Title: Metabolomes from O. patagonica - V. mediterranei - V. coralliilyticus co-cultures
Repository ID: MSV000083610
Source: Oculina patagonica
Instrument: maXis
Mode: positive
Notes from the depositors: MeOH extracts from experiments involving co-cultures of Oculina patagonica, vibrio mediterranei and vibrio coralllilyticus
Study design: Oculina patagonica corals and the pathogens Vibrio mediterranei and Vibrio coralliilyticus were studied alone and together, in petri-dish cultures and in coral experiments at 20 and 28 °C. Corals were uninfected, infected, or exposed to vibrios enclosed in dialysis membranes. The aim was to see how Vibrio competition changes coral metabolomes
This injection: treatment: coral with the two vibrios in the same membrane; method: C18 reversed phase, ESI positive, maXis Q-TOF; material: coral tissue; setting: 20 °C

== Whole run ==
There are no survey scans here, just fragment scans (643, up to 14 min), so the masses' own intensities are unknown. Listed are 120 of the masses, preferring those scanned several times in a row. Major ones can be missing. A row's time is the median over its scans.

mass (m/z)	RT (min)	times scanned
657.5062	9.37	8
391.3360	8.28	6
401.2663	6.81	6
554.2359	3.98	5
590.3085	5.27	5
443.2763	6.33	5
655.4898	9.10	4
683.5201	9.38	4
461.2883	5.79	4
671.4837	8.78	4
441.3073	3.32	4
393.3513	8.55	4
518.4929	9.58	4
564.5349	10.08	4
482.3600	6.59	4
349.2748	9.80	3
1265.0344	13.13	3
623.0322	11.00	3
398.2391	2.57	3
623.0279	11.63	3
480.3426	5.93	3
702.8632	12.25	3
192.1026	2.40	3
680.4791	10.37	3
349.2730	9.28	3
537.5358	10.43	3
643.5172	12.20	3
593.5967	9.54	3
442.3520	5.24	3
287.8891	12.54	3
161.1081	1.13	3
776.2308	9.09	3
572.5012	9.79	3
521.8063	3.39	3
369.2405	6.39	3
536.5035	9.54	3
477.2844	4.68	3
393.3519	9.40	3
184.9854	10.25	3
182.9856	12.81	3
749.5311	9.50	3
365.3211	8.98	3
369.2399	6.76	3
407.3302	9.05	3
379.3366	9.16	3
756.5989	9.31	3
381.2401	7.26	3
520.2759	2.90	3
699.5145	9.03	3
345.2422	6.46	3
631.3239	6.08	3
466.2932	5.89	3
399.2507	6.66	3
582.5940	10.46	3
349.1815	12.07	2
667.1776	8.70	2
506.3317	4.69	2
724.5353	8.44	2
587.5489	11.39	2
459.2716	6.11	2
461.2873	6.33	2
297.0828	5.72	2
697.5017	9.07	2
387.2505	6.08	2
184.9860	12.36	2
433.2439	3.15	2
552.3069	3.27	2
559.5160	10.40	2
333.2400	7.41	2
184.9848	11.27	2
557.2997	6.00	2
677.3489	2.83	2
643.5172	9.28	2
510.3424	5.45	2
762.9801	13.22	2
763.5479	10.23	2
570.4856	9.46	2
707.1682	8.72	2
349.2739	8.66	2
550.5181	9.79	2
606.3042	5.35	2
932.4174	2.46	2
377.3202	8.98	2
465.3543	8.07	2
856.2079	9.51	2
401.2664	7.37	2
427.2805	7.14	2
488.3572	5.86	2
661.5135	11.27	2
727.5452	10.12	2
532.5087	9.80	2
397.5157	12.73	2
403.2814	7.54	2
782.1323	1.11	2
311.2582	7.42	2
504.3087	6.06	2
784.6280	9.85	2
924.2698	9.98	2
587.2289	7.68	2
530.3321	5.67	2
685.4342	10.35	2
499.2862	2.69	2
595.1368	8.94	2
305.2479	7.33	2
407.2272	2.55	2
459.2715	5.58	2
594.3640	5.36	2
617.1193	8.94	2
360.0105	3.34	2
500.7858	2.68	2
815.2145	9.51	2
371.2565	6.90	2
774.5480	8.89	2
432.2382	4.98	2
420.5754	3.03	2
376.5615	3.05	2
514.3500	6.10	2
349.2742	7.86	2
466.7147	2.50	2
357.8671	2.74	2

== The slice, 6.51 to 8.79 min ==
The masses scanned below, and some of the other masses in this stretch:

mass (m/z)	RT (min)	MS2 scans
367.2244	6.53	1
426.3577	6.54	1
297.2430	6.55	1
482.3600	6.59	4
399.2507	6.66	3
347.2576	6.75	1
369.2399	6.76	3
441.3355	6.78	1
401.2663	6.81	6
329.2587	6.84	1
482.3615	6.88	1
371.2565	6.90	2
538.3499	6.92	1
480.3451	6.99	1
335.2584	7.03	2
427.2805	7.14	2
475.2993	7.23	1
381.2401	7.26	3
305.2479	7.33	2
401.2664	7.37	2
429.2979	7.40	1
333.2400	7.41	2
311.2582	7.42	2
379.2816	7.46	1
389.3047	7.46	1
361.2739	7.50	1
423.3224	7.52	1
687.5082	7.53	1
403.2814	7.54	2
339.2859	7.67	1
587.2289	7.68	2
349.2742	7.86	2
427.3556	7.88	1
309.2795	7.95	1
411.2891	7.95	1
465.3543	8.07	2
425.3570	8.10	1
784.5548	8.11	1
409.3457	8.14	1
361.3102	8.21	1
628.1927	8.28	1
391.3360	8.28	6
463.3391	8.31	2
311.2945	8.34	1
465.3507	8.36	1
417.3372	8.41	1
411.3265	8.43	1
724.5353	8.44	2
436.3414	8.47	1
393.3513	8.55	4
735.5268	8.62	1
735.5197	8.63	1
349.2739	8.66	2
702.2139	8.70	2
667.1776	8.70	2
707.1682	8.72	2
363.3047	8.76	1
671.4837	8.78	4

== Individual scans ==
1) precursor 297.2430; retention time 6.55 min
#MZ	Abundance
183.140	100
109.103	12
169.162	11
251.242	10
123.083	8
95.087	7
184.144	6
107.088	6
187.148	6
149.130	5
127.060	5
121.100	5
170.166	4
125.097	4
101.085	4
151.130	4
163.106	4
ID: Likely formula C18H32O3 ([M+H]+, ion C18H33O3+). Confidence 0.77.
Peaks: 95.087: C7H11+; 109.103: C8H13+; 121.100: C9H13+; 125.097: C8H13O+; 183.140: C11H19O2+

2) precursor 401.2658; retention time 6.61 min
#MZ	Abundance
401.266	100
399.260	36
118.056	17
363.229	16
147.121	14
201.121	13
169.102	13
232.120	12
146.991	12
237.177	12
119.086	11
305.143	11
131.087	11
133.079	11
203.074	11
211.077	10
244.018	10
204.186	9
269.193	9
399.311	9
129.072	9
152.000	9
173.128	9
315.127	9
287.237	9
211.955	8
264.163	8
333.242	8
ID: Small ions: 169.102 C13H13+, 119.086 C9H11+. No confident formula. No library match.

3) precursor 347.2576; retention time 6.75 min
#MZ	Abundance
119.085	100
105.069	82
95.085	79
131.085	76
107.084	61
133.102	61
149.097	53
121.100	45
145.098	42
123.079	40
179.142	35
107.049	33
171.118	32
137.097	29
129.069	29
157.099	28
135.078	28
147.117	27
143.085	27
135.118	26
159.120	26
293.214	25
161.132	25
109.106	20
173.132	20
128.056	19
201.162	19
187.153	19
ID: The ion is C22H35O3+. Confidence 0.99.
Peaks: 95.085: C7H11+; 107.049: C7H7O+; 107.084: C8H11+; 119.085: C9H11+; 123.079: C8H11O+; 131.085: C10H11+; 133.102: C10H13+; 135.118: C10H15+; 137.097: C9H13O+; 143.085: C11H11+; 147.117: C11H15+; 149.097: C10H13O+; 161.132: C12H17+; 171.118: C13H15+; 173.132: C13H17+

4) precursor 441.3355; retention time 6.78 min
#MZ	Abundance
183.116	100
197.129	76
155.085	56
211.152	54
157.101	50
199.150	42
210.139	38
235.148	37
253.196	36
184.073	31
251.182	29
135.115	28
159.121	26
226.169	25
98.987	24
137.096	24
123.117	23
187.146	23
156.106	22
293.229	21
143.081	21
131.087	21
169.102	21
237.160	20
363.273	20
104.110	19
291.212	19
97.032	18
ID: Small ions: 169.102 C13H13+, 157.101 C12H13+, 123.117 C9H15+. No confident formula. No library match.

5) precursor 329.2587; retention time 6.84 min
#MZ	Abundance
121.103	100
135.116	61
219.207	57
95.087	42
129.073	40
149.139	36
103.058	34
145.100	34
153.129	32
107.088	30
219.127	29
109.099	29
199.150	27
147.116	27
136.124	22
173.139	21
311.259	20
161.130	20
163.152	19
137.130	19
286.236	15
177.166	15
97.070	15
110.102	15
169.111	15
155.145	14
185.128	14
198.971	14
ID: Small ions: 153.129 C10H17O+, 95.087 C7H11+. No confident formula. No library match.

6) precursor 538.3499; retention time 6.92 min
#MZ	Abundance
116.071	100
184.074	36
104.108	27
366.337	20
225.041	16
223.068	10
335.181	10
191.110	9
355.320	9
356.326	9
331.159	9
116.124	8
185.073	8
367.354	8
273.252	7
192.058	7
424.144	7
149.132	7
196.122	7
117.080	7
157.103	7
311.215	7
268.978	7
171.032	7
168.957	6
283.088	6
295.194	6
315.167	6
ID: Tentative composition C26H53NO8P+. Confidence 0.59.
Peaks: 104.108: C5H14NO+; 116.071: C5H10NO2+; 149.132: C11H17+; 184.074: C5H15NO4P+; 355.320: C22H43O3+; 366.337: C23H44NO2+

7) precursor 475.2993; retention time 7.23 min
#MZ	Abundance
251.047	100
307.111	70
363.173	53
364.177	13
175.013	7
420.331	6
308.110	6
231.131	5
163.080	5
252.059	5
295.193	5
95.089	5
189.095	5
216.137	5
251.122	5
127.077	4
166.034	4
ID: Likely formula C28H43O4P ([M+H]+, ion C28H44O4P+). Confidence 0.93.
Structure candidates for C28H43O4P [M+H]+, most likely first: bis(2,4-ditert-butylphenyl) hydrogen phosphate, CC(C)(C)c1ccc(OP(=O)(O)Oc2ccc(C(C)(C)C)cc2C(C)(C)C)c(C(C)(C)C)c1: 0.38; bis(4-tert-butylphenyl) 2-ethylhexyl phosphate, CCCCC(CC)COP(=O)(Oc1ccc(C(C)(C)C)cc1)Oc1ccc(C(C)(C)C)cc1: 0.10; CC(C)(C)CC(C)(C)c1ccc(OP(=O)(O)Oc2ccc(C(C)(C)CC(C)(C)C)cc2)cc1: 0.05; none of these: 0.47
Peaks: 251.047: C12H12O4P+; 307.111: C16H20O4P+; 363.173: C20H28O4P+

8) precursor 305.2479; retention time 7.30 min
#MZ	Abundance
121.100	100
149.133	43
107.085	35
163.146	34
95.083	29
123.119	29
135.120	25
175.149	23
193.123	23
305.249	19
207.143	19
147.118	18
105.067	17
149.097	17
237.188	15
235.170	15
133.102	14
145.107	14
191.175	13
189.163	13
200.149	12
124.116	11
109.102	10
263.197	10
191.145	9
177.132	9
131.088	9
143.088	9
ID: The ion is C20H33O2+. Confidence 1.00.
Peaks: 107.085: C8H11+; 109.102: C8H13+; 121.100: C9H13+; 133.102: C10H13+; 147.118: C11H15+; 149.097: C10H13O+; 149.133: C11H17+; 175.149: C13H19+; 189.163: C14H21+; 191.145: C13H19O+; 193.123: C12H17O2+; 235.170: C15H23O2+ (loss of C5H10); 305.249: C20H33O2+ precursor

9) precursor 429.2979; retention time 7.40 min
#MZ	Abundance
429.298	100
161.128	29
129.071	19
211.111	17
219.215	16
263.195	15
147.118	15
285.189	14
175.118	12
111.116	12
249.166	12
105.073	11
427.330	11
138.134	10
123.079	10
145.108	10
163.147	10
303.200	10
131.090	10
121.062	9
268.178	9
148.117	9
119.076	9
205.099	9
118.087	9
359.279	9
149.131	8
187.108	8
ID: The ion is C25H42NaO4+. This ion alone may not settle the call.

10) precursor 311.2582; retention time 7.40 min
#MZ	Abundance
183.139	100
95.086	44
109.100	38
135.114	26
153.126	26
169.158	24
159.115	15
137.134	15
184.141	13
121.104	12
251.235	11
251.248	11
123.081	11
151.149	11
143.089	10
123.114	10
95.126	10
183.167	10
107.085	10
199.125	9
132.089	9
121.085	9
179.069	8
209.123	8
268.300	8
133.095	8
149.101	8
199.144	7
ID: The ion is C19H35O3+. Confidence 0.92.
Peaks: 95.086: C7H11+; 107.085: C8H11+; 109.100: C8H13+; 123.081: C8H11O+; 151.149: C11H19+; 153.126: C10H17O+; 169.158: C11H21O+; 183.139: C11H19O2+; 251.235: C17H31O+ (loss of C2H4O2)

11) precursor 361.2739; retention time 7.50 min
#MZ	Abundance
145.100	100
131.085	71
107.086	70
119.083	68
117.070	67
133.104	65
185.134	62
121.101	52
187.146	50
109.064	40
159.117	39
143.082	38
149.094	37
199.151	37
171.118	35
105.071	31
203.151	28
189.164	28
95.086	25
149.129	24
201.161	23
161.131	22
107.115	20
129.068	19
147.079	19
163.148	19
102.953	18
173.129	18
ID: The ion is C23H37O3+.

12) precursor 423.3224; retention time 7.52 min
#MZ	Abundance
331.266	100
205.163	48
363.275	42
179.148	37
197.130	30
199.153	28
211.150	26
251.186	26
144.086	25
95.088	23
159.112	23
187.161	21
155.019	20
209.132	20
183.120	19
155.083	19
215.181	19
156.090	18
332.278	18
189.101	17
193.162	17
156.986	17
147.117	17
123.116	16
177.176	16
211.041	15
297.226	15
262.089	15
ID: Small ions: 147.117 C11H15+. No confident formula. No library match.

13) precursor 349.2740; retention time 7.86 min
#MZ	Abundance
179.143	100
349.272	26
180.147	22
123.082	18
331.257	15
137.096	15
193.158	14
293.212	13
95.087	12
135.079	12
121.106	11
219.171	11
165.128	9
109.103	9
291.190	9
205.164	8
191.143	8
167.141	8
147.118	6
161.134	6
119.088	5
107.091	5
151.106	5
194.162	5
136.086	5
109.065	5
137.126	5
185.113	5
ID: The ion is C22H37O3+. Confidence 0.97.
Structure candidates for C22H36O3 [M+H]+, most likely first: 12,15-Epoxy-13,14-dimethyleicosa-10,12,14-trienoic acid, CCCCCc1oc(C=CCCCCCCCCC(=O)O)c(C)c1C: 0.14; CCCC=Cc1oc(CCCCCCCCCCC(=O)O)c(C)c1C: 0.09; 13-(5-pentylfuran-2-yl)tridec-8-enoic acid, CCCCCc1ccc(CCCCC=CCCCCCCC(=O)O)o1: 0.04; none of these: 0.73
Peaks: 95.087: C7H11+; 109.065: C7H9O+; 109.103: C8H13+; 137.096: C9H13O+; 147.118: C11H15+; 165.128: C11H17O+; 179.143: C12H19O+; 191.143: C13H19O+; 193.158: C13H21O+; 293.212: C18H29O3+ (loss of C4H8); 349.272: C22H37O3+ precursor

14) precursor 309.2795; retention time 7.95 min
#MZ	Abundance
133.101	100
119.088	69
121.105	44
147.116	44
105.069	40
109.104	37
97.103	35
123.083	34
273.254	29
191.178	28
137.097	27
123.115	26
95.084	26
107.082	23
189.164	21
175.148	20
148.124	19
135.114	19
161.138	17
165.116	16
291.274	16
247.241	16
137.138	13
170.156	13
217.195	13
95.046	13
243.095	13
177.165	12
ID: The ion is C20H37O2+. Much of the strong signal is not assigned to this ion.

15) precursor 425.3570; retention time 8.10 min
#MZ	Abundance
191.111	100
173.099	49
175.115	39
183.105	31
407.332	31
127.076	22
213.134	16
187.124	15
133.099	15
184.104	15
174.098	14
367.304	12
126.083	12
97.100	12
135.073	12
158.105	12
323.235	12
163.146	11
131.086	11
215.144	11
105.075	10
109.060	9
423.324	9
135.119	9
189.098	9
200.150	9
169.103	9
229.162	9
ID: Small ions: 131.086 C10H11+, 97.100 C7H13+. No confident formula. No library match.

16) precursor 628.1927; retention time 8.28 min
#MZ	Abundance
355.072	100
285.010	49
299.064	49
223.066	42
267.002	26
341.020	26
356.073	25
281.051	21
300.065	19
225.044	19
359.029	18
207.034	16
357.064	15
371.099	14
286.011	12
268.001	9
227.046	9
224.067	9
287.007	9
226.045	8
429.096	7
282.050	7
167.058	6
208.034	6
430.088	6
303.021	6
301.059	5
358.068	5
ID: Formula only (level 4): ion C27H34NO16+; adduct uncertain.
Peaks: 281.051: C9H13O10+; 285.010: C7H9O12+; 357.064: C11H17O13+; 371.099: C16H19O10+

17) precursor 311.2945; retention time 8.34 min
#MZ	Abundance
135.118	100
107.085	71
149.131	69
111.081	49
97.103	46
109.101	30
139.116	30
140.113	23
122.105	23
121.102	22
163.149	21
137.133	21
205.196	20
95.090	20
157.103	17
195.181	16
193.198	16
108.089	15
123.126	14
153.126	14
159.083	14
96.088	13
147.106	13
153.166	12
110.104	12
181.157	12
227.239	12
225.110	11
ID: The ion is C20H39O2+.

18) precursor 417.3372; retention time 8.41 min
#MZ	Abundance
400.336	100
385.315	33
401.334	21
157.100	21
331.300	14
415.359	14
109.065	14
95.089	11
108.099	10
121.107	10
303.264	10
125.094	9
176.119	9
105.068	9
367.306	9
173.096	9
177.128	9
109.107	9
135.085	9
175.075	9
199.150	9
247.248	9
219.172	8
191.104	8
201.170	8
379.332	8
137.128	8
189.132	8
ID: Tentative composition C27H45O3+. Confidence 0.66.
Structure candidates for C27H44O3 [M+H]+, most likely first: Secalciferol, C=C1CCC(O)CC1=CC=C1CCCC2(C)C1CCC2C(C)CCC(O)C(C)(C)O: 0.31; Tacalcitol, C=C1C(=CC=C2CCCC3(C)C2CCC3C(C)CCC(O)C(C)C)CC(O)CC1O: 0.10; Paricalcitol, CC(C=CC(C)C(C)(C)O)C1CCC2C(=CC=C3CC(O)CC(O)C3)CCCC21C: 0.07; none of these: 0.52
Peaks: 109.065: C7H9O+; 157.100: C12H13+; 173.096: C12H13O+; 175.075: C11H11O2+; 177.128: C12H17O+; 199.150: C15H19+; 331.300: C23H39O+ (loss of C4H6O2)

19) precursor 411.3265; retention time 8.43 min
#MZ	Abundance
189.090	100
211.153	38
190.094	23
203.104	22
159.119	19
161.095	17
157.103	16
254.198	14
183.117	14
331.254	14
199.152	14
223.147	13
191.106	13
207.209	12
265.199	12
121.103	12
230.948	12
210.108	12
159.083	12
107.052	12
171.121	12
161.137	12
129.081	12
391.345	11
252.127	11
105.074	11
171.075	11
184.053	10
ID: Tentative composition C28H43O2+. Much of the strong signal is not assigned to this ion.

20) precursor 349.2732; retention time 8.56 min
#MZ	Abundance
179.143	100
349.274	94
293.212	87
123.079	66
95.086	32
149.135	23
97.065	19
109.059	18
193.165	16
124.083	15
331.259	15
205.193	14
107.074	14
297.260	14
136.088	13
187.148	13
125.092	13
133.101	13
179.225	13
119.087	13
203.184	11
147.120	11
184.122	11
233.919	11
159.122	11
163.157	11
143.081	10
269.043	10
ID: The ion is C22H37O3+. Confidence 0.97.
Structure candidates for C22H36O3 [M+H]+, most likely first: 12,15-Epoxy-13,14-dimethyleicosa-10,12,14-trienoic acid, CCCCCc1oc(C=CCCCCCCCCC(=O)O)c(C)c1C: 0.08; none of these: 0.92
Peaks: 95.086: C7H11+; 97.065: C6H9O+; 119.087: C9H11+; 123.079: C8H11O+; 133.101: C10H13+; 179.143: C12H19O+; 187.148: C14H19+; 293.212: C18H29O3+ (loss of C4H8); 349.274: C22H37O3+ precursor

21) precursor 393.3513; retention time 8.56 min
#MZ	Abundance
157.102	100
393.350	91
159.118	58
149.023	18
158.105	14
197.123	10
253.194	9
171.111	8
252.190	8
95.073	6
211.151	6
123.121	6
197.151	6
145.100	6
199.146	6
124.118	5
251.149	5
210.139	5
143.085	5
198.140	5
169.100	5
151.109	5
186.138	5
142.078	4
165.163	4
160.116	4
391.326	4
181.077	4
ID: Tentative composition C29H45+. This ion alone may not settle the call. Confidence 0.78.
Peaks: 143.085: C11H11+; 145.100: C11H13+; 157.102: C12H13+; 159.118: C12H15+; 165.163: C12H21+; 169.100: C13H13+; 253.194: C19H25+; 393.350: C29H45+ precursor

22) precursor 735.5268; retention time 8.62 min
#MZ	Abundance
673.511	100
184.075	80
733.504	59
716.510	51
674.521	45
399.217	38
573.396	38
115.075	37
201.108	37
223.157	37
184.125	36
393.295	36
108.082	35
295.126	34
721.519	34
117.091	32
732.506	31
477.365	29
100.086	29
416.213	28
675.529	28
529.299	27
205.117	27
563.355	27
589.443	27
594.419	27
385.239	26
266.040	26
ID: Small ions: 108.082 C7H10N+, 100.086 C4H10N3+. No confident formula. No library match.

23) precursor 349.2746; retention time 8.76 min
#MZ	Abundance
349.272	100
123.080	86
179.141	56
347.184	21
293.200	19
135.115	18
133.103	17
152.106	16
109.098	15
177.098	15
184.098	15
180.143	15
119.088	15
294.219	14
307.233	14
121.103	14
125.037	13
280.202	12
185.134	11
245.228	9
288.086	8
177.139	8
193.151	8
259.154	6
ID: The ion is C22H37O3+. This scan alone may not settle the call. Much of the strong signal is not assigned to this ion.

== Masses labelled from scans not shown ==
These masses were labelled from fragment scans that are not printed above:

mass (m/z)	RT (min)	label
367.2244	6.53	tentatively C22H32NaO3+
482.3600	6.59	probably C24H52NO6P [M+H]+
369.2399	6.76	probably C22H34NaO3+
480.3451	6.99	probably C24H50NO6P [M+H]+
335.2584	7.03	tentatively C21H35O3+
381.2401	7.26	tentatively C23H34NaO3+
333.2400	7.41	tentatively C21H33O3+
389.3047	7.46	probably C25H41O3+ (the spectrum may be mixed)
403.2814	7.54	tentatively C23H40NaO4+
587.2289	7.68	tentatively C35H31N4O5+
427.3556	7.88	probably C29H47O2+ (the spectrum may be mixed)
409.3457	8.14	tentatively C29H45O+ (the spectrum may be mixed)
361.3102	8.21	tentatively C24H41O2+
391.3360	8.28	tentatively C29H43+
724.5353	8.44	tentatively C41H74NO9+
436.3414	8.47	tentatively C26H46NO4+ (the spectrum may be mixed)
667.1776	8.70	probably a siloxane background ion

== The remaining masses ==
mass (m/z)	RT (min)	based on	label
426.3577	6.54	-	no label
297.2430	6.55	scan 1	probably C18H32O3 [M+H]+
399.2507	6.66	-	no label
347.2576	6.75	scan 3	C22H35O3+
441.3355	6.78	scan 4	no label
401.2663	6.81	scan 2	no label
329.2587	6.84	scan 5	no label
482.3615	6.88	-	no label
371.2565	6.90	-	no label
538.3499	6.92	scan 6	tentatively C26H53NO8P+
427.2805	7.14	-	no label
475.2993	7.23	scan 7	probably C28H43O4P [M+H]+
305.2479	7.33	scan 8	C20H33O2+
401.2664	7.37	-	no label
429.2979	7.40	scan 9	probably C25H42NaO4+
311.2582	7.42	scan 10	C19H35O3+
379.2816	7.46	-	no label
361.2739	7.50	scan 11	probably C23H37O3+
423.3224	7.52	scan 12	no label
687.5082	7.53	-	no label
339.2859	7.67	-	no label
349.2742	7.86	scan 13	C22H37O3+
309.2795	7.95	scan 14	probably C20H37O2+ (the spectrum may be mixed)
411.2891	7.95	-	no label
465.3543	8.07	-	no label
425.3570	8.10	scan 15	no label
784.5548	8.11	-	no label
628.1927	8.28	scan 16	C27H34NO16+
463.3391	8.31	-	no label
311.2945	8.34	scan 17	probably C20H39O2+
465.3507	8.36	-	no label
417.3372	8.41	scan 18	tentatively C27H45O3+
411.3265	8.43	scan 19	tentatively C28H43O2+ (the spectrum may be mixed)
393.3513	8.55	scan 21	tentatively C29H45+
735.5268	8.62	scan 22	no label
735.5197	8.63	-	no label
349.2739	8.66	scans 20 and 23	C22H37O3+
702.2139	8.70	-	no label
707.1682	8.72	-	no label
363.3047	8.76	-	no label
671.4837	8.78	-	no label